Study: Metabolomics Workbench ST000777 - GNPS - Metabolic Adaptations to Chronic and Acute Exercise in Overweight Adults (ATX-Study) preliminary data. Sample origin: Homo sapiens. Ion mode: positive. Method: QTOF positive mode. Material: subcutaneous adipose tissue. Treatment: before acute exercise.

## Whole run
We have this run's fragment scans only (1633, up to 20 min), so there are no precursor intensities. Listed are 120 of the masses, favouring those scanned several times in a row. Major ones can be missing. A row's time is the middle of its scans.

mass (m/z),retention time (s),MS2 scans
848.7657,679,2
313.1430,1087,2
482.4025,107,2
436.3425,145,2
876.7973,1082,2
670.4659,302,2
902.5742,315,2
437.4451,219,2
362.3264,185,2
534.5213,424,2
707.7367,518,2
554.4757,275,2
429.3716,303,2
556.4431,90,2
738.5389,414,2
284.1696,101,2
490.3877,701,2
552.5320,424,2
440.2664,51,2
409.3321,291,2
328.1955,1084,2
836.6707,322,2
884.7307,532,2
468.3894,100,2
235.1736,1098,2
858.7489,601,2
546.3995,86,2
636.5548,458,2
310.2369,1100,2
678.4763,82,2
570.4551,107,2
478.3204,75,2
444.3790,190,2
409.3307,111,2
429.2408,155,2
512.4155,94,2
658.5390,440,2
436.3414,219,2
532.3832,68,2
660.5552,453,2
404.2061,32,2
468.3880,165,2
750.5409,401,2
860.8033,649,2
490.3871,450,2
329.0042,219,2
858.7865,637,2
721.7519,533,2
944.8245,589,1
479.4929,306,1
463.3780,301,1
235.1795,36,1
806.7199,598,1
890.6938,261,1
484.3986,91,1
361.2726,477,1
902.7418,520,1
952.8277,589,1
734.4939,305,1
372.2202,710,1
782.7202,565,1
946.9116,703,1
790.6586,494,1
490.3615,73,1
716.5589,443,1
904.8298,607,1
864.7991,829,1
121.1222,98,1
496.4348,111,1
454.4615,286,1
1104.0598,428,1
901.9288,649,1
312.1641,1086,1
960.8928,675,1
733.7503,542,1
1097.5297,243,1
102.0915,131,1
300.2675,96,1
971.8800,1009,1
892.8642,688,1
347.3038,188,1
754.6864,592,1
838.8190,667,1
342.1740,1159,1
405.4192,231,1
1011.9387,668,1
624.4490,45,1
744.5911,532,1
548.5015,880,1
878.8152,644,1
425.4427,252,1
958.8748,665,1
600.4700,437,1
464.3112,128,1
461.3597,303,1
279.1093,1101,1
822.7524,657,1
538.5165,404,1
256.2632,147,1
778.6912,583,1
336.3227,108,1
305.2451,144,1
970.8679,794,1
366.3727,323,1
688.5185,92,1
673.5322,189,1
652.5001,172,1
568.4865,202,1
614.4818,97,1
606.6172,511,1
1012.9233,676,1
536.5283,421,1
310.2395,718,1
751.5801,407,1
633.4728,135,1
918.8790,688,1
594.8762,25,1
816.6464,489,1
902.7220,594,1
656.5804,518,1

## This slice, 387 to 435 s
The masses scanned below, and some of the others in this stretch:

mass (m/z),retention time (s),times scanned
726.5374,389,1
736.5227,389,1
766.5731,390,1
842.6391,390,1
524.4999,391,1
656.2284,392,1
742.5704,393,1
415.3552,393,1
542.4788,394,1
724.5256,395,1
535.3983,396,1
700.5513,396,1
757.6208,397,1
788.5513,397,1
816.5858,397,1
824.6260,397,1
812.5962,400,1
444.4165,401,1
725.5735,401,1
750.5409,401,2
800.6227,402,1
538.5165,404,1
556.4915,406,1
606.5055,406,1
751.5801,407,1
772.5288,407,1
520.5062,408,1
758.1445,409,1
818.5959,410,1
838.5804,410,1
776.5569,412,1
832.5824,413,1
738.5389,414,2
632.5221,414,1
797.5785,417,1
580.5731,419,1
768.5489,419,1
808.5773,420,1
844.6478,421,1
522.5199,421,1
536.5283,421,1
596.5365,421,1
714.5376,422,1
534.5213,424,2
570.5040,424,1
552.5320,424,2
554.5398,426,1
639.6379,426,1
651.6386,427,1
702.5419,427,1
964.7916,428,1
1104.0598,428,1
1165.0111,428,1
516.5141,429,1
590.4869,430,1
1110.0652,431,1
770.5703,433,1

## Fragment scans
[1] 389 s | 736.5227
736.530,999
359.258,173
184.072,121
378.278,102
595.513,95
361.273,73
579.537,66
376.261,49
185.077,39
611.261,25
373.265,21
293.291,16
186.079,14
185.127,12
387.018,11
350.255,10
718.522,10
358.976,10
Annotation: ether phosphatidylcholine; PC O-34:6; C42H74NO7P; [M+H]+.
Fragment ions:
736.530 = C42H75NO7P+ (precursor)
579.537 = C37H71O4+
361.273 = C23H37O3+
359.258 = C23H35O3+
184.072 = C5H15NO4P+

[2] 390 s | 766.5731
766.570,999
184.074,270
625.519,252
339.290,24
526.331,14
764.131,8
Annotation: ether phosphatidylcholine; PC O-36:5; C44H80NO7P; [M+H]+.
Fragment ions:
766.570 = C44H81NO7P+ (precursor)
526.331 = C28H49NO6P+
339.290 = C21H39O3+
184.074 = C5H15NO4P+

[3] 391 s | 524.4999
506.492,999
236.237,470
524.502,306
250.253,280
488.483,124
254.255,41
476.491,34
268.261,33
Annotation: Tentatively the lipid Cer 33:1;O2 (C33H65NO3, [M+H]+).
Fragment ions:
524.502 = C33H66NO3+ (precursor)
506.492 = C33H64NO2+
488.483 = C33H62NO+
250.253 = C17H32N+
236.237 = C16H30N+

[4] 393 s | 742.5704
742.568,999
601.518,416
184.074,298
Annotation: ether phosphatidylcholine; PC O-34:3; C42H80NO7P; [M+H]+.
Fragment ions:
742.568 = C42H81NO7P+ (precursor)
601.518 = C39H69O4+
184.074 = C5H15NO4P+

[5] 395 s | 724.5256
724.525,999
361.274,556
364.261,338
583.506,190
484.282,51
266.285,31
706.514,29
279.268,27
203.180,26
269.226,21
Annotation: Tentatively the lipid PE O-36:5 (C41H74NO7P, [M+H]+).
Fragment ions:
724.525 = C41H75NO7P+ (precursor)
706.514 = C41H73NO6P+
583.506 = C39H67O3+
484.282 = C25H43NO6P+
364.261 = C18H39NO4P+
361.274 = C23H37O3+
279.268 = C19H35O+
266.285 = C18H36N+
203.180 = C15H23+

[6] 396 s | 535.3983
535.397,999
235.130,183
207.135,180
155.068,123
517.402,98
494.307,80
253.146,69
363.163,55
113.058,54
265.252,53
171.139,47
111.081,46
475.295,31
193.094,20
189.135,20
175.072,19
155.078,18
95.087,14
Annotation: Ion formula probably C32H55O6+. A better scan would help confirm this.

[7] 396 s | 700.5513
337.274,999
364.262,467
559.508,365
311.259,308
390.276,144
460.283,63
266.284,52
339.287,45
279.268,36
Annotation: Ranked ion formulas (unconfirmed): C43H74NO6+, score 0.13. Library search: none.

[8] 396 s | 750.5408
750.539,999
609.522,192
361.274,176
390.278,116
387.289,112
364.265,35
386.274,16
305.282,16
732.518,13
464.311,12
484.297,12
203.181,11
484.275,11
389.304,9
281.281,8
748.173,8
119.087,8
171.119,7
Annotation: Composition C43H77NO7P+; not identified further. Class: Glycerophospholipids.
Fragment ions:
750.539 = C43H77NO7P+ (precursor)
464.311 = C23H47NO6P+
389.304 = C25H41O3+
387.289 = C25H39O3+
364.265 = C25H34NO+
361.274 = C23H37O3+
305.282 = C21H37O+

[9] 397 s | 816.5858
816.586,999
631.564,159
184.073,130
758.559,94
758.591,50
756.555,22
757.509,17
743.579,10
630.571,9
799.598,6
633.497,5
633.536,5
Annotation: Level 3: PC O-40:8 | C48H82NO7P | [M+H]+. Sum composition; the individual chains are not resolved.
Fragment ions:
816.586 = C48H83NO7P+ (precursor)
758.559 = C46H79O6P+•
631.564 = C41H75O4+
184.073 = C5H15NO4P+

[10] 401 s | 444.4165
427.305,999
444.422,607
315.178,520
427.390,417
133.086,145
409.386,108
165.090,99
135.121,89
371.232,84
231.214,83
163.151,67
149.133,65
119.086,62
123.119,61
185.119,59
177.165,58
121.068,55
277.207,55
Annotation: Neutral losses: NH3 to 427.390. By mass alone: 149.133 C11H17+, 119.086 C9H11+. Formula: undetermined. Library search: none.

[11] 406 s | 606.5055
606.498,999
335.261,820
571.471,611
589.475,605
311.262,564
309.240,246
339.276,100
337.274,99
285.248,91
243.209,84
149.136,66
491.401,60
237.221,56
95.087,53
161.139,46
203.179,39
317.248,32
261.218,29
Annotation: Formula only (level 4): ion C37H68NO5+; adduct uncertain.
Fragment ions:
571.471 = C37H63O4+
337.274 = C21H37O3+
311.262 = C22H33N+•
237.221 = C16H29O+
203.179 = C15H23+

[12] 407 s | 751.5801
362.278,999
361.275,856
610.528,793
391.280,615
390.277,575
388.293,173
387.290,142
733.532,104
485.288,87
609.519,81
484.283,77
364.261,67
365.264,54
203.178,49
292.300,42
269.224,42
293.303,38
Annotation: Ranked ion formulas (unconfirmed): C43H79N2O8+, score 0.11. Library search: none.

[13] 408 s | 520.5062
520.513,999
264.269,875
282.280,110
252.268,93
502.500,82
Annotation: Cer 18:1;O2/16:0, C34H67NO3, [M+H-H2O]+; ceramide by its class-specific fragments.
Fragment ions:
520.513 = C34H66NO2+ (precursor)
502.500 = C34H64NO+
282.280 = C18H36NO+
264.269 = C18H34N+
252.268 = C17H34N+

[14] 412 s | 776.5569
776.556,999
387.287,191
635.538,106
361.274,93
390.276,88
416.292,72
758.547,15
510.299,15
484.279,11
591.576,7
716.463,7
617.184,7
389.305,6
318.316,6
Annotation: Ion C45H79NO7P+, likely [M+H]+ of C45H78NO7P; structure open.
Fragment ions:
776.556 = C45H79NO7P+ (precursor)
758.547 = C45H77NO6P+
510.299 = C27H45NO6P+
484.279 = C25H43NO6P+
416.292 = C22H43NO4P+
390.276 = C20H41NO4P+
387.287 = C25H39O3+
361.274 = C23H37O3+

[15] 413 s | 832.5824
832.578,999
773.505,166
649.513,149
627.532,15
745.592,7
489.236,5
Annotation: Ion C46H84NNaO8P+, likely [M+Na]+ of C46H84NO8P; structure open. Class: Glycerophospholipids.
Fragment ions:
832.578 = C46H84NNaO8P+ (precursor)
773.505 = C43H75NaO8P+

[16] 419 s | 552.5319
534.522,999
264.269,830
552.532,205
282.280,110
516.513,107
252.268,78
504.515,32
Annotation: The fragments point to ceramide: Cer 18:1;O2/17:0, C35H69NO3, [M+H]+.
Fragment ions:
552.532 = C35H70NO3+ (precursor)
534.522 = C35H68NO2+
516.513 = C35H66NO+
282.280 = C18H36NO+
264.269 = C18H34N+
252.268 = C17H34N+

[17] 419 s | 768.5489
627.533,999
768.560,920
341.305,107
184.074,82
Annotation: Ion formula probably C43H79NO8P+. Class: Glycerophospholipids.
Fragment ions:
768.560 = C43H79NO8P+ (precursor)
627.533 = C41H71O4+
341.305 = C21H41O3+
184.074 = C5H15NO4P+

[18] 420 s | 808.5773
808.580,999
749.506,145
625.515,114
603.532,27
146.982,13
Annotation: Ion formula probably C44H84NNaO8P+. Class: Glycerophospholipids.
Fragment ions:
808.580 = C44H84NNaO8P+ (precursor)
749.506 = C41H75NaO8P+
146.982 = C2H5NaO4P+

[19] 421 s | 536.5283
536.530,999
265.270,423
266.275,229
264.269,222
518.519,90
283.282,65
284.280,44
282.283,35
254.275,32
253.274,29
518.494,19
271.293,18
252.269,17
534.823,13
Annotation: Ion formula probably C35H68NO2+. The selected precursor is its M+2 isotope peak.

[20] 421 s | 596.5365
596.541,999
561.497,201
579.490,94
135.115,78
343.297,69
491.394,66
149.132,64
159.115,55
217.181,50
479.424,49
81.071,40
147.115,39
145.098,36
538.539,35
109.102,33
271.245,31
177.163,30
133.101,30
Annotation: By mass alone: 149.132 C11H17+, 133.101 C10H13+, 109.102 C8H13+, 81.071 C6H9+. Formula: undetermined. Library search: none.

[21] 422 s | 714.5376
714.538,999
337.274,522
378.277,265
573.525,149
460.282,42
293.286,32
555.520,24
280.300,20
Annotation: Ion formula probably C40H77NO7P+.
Fragment ions:
714.538 = C40H77NO7P+ (precursor)
573.525 = C38H69O3+
460.282 = C23H43NO6P+
378.277 = C19H41NO4P+
337.274 = C21H37O3+

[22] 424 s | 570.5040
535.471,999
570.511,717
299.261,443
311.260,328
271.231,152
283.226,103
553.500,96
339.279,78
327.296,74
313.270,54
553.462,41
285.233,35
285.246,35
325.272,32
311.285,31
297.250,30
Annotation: Level 4: C34H68NO5+.
Fragment ions:
570.511 = C34H68NO5+ (precursor)
535.471 = C34H63O4+
311.260 = C22H33N+•
299.261 = C21H33N+•
283.226 = C17H31O3+

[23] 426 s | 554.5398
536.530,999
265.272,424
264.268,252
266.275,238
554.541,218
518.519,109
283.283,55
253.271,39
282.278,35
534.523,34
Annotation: Composition C35H70NO3+; not identified further. The selected precursor is its M+2 isotope peak.

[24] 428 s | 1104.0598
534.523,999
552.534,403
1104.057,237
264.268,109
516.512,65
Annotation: Comes out with scan 16, and the two masses fit one molecule, C35H69NO3, as [M+H]+ there and [2M+H]+ here. So this ion is probably C70H139N2O6+.

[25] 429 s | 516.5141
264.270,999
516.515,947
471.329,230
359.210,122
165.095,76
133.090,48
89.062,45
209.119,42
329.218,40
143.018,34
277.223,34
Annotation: Comes out with scan 16, and together they fit one molecule, C35H69NO3, as [M+H]+ there and [M+H-2H2O]+ here. So this ion is probably C35H66NO+.

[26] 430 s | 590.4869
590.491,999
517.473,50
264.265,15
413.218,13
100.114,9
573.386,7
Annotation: Tentatively the lipid Cer 35:1;O2 (C35H69NO3, [M+K]+). Another ion of the same compound would help confirm this.
Fragment ions:
590.491 = C35H69KNO3+ (precursor)
517.473 = C33H66KO+

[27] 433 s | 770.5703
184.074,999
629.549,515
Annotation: Composition C43H81NO8P+; not identified further. Class: Glycerophospholipids.
Fragment ions:
629.549 = C41H73O4+
184.074 = C5H15NO4P+

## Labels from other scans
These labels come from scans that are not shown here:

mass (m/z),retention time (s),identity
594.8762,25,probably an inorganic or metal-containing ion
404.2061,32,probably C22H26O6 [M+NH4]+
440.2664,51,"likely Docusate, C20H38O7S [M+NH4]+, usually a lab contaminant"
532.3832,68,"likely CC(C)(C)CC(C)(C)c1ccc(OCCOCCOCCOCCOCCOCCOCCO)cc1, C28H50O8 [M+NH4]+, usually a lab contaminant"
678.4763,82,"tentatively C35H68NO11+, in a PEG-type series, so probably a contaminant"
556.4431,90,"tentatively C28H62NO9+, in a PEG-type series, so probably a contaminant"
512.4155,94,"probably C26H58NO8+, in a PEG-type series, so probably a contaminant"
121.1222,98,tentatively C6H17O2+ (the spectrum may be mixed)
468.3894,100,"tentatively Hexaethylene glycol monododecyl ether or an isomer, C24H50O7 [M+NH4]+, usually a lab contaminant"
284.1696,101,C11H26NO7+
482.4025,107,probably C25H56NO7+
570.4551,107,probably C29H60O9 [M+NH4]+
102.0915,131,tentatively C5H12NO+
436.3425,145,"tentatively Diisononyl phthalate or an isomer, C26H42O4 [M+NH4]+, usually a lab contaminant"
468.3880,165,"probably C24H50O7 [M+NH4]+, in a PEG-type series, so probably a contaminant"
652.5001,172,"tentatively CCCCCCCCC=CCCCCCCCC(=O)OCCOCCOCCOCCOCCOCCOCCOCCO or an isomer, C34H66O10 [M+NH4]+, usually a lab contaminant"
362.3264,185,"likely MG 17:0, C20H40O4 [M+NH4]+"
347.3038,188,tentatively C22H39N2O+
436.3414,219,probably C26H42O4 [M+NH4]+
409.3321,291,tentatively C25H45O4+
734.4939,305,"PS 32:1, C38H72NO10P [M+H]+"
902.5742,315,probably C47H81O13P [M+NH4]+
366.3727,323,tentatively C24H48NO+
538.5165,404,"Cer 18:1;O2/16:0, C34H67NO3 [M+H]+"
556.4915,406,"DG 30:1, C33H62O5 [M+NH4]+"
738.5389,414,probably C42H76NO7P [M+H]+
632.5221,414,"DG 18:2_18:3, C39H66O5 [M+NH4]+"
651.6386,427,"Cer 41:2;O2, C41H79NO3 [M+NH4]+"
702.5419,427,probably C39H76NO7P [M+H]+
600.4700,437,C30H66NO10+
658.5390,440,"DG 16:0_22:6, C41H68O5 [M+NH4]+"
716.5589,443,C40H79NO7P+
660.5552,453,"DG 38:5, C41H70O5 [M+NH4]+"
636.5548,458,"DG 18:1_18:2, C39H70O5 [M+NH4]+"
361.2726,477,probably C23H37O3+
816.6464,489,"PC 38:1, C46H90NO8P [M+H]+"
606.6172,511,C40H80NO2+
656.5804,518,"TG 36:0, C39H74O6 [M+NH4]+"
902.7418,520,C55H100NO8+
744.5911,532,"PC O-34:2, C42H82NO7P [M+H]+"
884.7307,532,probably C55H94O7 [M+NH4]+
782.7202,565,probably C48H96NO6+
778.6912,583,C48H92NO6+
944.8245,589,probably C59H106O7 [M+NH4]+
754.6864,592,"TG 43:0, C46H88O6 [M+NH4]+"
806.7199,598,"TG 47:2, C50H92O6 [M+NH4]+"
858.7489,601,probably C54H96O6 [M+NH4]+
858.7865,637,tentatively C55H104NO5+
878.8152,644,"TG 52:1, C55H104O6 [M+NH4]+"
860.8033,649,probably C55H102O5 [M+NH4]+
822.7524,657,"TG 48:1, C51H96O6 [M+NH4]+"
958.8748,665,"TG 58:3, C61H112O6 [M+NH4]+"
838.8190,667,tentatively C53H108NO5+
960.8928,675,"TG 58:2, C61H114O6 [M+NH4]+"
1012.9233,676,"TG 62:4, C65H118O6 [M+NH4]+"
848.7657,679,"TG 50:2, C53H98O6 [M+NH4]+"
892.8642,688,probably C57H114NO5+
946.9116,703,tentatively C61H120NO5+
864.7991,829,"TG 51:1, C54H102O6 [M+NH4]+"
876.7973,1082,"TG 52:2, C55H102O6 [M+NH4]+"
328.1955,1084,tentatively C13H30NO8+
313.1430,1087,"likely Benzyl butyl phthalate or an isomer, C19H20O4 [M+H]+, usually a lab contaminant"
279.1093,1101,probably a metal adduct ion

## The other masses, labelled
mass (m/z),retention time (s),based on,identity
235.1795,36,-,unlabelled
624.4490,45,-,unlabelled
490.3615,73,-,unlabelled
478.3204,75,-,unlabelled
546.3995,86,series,"probably a PEG-type polymer or detergent, in a series 44.026 Da apart in neutral mass"
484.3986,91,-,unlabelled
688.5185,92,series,"probably a PEG-type polymer or detergent, in a series 44.026 Da apart in neutral mass"
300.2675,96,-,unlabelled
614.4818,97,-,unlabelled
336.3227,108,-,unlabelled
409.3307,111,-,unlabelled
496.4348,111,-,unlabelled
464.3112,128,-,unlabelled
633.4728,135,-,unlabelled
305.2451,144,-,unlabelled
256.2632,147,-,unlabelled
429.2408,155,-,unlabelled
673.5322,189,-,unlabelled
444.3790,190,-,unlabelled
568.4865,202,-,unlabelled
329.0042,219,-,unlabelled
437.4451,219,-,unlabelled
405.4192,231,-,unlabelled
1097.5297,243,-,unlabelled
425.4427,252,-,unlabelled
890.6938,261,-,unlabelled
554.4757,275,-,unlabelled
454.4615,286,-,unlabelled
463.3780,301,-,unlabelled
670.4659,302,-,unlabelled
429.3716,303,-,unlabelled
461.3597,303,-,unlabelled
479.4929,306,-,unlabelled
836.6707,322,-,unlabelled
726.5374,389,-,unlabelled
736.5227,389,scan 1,"PC O-34:6, C42H74NO7P [M+H]+"
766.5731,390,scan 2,"PC O-36:5, C44H80NO7P [M+H]+"
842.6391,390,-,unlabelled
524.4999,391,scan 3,"tentatively Cer 33:1;O2, C33H65NO3 [M+H]+"
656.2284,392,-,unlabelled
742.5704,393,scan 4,"PC O-34:3, C42H80NO7P [M+H]+"
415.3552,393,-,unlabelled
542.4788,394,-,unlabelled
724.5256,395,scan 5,"tentatively PE O-36:5, C41H74NO7P [M+H]+"
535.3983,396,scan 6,tentatively C32H55O6+
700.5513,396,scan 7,unlabelled
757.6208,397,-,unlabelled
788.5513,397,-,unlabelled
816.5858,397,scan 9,"PC O-40:8, C48H82NO7P [M+H]+"
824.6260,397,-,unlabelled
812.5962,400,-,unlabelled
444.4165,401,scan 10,unlabelled
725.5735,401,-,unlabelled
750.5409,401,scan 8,C43H77NO7P+
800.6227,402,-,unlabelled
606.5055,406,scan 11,C37H68NO5+
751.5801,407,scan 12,unlabelled
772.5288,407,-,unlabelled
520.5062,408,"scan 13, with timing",probably [M+H-H2O]+ of the molecule that gives 538.5165 (Cer 18:1;O2/16:0)
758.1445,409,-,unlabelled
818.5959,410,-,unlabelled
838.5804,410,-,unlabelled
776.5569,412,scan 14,probably C45H78NO7P [M+H]+
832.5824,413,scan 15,probably C46H84NO8P [M+Na]+
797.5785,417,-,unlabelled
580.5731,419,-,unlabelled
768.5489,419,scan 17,tentatively C43H79NO8P+
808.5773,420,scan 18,tentatively C44H84NNaO8P+
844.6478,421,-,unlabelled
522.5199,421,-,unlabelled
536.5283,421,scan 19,perhaps an isotope peak of C35H68NO2+
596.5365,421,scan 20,unlabelled
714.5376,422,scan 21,tentatively C40H77NO7P+
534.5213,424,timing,probably [M+H-H2O]+ of the molecule that gives 552.5320 (Cer 18:1;O2/17:0)
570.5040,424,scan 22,C34H68NO5+
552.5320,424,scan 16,"Cer 18:1;O2/17:0, C35H69NO3 [M+H]+"
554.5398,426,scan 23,perhaps an isotope peak of C35H70NO3+
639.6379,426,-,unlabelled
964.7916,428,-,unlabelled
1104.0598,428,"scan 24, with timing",probably [2M+H]+ of the molecule that gives 552.5320 (Cer 18:1;O2/17:0)
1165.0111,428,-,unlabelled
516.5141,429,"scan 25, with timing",probably [M+H-2H2O]+ of the molecule that gives 552.5320 (Cer 18:1;O2/17:0)
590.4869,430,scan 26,"tentatively Cer 35:1;O2, C35H69NO3 [M+K]+"
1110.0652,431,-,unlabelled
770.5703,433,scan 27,C43H81NO8P+
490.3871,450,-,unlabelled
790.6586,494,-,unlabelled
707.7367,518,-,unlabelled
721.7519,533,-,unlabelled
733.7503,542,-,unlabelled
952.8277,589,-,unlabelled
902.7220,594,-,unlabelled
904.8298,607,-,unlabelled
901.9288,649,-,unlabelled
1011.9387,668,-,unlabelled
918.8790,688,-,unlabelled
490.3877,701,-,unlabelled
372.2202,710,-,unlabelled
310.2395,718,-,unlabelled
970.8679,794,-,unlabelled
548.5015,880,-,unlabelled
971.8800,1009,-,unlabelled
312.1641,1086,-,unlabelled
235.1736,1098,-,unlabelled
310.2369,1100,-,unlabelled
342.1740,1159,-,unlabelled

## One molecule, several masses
- At 404 s, 2 masses probably come from one molecule, Cer 18:1;O2/16:0 (C34H67NO3): 538.5165 [M+H]+ and 520.5062 [M+H-H2O]+.
- At 424 s, 4 masses probably come from one molecule, Cer 18:1;O2/17:0 (C35H69NO3): 552.5320 [M+H]+, 534.5213 [M+H-H2O]+, 516.5141 [M+H-2H2O]+ and 1104.0598 [2M+H]+.